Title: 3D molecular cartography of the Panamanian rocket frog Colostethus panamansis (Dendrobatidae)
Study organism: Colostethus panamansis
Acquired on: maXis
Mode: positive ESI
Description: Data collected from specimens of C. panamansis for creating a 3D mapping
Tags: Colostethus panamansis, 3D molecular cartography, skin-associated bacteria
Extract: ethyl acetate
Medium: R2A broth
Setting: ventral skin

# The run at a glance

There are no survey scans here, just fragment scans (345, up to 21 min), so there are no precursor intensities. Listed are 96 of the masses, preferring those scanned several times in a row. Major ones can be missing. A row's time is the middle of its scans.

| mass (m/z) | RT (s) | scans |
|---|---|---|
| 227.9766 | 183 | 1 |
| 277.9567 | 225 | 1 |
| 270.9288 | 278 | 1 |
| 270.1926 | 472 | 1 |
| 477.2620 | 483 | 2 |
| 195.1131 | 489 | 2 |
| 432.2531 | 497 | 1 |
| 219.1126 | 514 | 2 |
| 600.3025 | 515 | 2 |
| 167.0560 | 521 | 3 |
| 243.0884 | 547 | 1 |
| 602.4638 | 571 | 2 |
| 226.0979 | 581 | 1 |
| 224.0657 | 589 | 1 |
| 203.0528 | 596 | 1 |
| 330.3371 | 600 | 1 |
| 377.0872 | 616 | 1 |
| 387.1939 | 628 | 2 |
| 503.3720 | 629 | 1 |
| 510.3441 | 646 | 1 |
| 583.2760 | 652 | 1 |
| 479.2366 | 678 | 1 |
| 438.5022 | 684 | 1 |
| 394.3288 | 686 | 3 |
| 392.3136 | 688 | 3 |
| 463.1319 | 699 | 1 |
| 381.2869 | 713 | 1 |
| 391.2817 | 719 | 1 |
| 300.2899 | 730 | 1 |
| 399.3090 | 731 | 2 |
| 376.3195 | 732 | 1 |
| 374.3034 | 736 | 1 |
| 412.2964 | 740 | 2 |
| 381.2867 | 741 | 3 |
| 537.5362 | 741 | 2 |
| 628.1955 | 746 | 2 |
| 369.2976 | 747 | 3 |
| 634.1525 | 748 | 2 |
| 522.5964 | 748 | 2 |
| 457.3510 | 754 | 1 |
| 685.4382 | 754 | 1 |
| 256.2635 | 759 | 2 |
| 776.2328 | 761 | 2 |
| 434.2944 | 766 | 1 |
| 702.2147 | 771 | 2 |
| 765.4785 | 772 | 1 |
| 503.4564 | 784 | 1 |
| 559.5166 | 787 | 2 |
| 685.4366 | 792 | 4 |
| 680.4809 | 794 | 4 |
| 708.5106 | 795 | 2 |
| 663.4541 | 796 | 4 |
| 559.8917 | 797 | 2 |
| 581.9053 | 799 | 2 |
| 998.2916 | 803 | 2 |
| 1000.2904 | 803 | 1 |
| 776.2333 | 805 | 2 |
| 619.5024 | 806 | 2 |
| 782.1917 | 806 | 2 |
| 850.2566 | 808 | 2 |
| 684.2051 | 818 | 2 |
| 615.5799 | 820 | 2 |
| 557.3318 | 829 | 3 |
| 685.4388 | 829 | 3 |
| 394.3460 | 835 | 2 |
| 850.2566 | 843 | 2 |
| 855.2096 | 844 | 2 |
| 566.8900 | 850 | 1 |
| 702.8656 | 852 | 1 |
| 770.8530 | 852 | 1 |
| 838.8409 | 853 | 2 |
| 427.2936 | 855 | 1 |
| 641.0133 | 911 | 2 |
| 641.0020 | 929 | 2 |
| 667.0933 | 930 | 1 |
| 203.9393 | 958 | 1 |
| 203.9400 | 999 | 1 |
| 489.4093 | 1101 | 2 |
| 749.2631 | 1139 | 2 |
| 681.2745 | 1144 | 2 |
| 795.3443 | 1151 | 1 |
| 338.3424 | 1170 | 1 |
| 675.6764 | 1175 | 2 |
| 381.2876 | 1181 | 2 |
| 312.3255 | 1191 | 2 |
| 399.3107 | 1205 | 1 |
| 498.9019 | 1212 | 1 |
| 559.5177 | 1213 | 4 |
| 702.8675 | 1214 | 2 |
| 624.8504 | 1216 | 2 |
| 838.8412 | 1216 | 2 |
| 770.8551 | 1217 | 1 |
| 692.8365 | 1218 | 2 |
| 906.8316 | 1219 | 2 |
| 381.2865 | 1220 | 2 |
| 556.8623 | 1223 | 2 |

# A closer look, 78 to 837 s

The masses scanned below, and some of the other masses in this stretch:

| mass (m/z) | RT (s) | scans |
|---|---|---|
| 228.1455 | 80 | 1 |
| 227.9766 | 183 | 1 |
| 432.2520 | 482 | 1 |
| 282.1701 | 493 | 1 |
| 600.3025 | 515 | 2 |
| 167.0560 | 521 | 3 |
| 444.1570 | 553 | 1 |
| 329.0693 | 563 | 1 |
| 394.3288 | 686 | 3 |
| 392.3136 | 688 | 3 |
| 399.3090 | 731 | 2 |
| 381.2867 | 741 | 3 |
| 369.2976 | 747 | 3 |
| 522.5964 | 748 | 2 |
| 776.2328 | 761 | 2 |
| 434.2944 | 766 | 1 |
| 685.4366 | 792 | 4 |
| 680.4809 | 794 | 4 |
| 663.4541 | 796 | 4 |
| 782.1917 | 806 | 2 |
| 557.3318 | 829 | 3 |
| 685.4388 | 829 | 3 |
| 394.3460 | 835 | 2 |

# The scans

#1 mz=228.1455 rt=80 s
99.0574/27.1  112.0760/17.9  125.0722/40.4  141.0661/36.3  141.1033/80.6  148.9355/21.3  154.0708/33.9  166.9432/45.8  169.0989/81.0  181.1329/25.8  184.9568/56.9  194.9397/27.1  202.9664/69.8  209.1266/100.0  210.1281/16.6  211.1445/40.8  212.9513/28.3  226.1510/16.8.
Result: Ion formula probably C9H18N5O2+. This spectrum alone may not be enough to confirm it.
Possible structures for C9H17N5O2 [M+H]+ (probability):
- CC1NC(=O)C(CCCNC(=N)N)NC1=O (in silico), p=0.10
- none of these, p=0.90
Peak assignments:
- 169.0989 = C8H13N2O2+ loss of CH5N3
- 154.0708 = C5H8N5O+ loss of C4H10O
- 141.1033 = C7H13N2O+ loss of C2H5N3O
- 141.0661 = C6H9N2O2+ loss of C3H9N3
- 125.0722 = C6H9N2O+
- 112.0760 = C6H10NO+

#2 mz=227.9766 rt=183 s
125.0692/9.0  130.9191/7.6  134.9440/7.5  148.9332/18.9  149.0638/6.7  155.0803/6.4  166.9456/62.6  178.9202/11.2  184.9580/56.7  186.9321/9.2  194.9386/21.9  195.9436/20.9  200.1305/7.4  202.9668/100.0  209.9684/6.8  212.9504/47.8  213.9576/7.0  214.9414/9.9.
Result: Likely inorganic or metal-containing ion.

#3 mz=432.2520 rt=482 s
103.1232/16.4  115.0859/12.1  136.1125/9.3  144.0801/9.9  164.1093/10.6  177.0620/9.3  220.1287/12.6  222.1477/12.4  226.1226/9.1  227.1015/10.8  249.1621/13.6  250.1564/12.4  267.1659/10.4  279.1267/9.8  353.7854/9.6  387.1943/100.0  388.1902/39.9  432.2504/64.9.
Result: Precursor loses C2H7N to 387.1943. Small ions: 115.0859 C5H11N2O+, 103.1232 C5H15N2+.

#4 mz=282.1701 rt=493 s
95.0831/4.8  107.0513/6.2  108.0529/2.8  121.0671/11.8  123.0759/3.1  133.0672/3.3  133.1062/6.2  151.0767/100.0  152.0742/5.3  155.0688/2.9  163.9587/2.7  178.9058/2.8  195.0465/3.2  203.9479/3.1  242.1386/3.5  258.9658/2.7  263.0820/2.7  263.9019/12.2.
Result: Ion formula probably C15H24NO4+.
Peak assignments:
- 151.0767 = C9H11O2+

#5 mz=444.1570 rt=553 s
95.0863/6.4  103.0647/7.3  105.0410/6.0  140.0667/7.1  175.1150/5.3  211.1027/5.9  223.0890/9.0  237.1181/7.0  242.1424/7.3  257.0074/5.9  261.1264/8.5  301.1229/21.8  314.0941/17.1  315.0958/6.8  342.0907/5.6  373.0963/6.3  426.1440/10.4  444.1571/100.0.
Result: Tentative formulas, best first: C22H26N3O5S+ 0.21. Precursor loses H2O to 426.1440. Small ions: 95.0863 C7H11+.

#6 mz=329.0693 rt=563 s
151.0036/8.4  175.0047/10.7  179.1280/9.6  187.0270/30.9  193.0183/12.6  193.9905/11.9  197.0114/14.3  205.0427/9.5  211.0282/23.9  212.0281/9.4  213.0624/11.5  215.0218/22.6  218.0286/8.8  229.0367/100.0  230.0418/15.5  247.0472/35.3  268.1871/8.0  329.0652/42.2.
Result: Unknown.

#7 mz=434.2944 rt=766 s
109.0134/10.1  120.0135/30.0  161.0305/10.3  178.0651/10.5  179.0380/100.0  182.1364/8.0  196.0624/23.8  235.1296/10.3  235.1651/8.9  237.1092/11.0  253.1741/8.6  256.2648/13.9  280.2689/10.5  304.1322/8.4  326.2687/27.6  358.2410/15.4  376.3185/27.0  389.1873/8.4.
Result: Ion formula probably C22H44NO5S+.
Possible structures for C22H43NO5S [M+H]+ (probability):
- CCCCCCCCCCCCCCCC(=O)NC(CSCC(O)CO)C(=O)O, p=0.31
- CCCCCCCCCCCCCCCC(=O)NC(CSC(C)C(O)O)C(=O)O, p=0.10
- none of these, p=0.59
Peak assignments:
- 358.2410 = C19H36NO3S+ loss of C3H8O2
- 326.2687 = C19H36NO3+
- 256.2648 = C16H34NO+
- 179.0380 = C6H11O4S+
- 109.0134 = C2H5O5+

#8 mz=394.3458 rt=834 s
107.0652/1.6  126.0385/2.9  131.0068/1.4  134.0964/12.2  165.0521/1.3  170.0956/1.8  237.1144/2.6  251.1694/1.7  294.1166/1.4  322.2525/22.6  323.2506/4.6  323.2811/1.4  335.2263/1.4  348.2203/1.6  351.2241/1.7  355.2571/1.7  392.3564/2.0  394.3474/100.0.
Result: [M+H]+ of C28H43N; a weak lead is DODPA, CC(C)(C)CC(C)(C)c1ccc(Nc2ccc(C(C)(C)CC(C)(C)C)cc2)cc1 or something close to it.
Possible structures for C28H43N [M+H]+ (probability):
- DODPA, CC(C)(C)CC(C)(C)c1ccc(Nc2ccc(C(C)(C)CC(C)(C)C)cc2)cc1, p=0.43
- none of these, p=0.57
Peak assignments:
- 394.3474 = C28H44N+ (precursor)
- 322.2525 = C23H32N+ loss of C5H12
- 170.0956 = C12H12N+
- 134.0964 = C9H12N+

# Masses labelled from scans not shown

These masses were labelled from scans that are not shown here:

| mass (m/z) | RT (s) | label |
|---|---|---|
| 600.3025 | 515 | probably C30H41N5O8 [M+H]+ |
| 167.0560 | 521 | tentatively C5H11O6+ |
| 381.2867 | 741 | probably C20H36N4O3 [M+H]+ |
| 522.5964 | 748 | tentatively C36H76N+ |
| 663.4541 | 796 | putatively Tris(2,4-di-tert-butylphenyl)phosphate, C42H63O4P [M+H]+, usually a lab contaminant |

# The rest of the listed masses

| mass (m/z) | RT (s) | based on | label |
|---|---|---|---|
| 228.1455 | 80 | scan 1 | tentatively C9H18N5O2+ |
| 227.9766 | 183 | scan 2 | probably an inorganic or metal-containing ion |
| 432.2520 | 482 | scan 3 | no label |
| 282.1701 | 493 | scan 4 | tentatively C15H24NO4+ |
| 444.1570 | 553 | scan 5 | no label |
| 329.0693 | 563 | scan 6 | no label |
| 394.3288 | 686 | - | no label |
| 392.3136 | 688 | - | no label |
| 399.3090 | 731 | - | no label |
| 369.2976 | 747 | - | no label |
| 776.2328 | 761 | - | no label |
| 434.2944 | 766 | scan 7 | tentatively C22H44NO5S+ |
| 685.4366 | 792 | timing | probably [M+Na]+ of the molecule that gives 663.4541 (putatively Tris(2,4-di-tert-butylphenyl)phosphate), usually a lab contaminant |
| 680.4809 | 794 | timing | probably [M+NH4]+ of the molecule that gives 663.4541 (putatively Tris(2,4-di-tert-butylphenyl)phosphate), usually a lab contaminant |
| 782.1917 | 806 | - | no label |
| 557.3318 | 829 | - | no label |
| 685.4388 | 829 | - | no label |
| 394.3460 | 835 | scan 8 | tentatively DODPA or an isomer, C28H43N [M+H]+, usually a lab contaminant |

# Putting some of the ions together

- At 796 s, 3 masses probably come from one molecule, putatively Tris(2,4-di-tert-butylphenyl)phosphate (C42H63O4P), usually a lab contaminant: 663.4541 [M+H]+, 685.4366 [M+Na]+ and 680.4809 [M+NH4]+.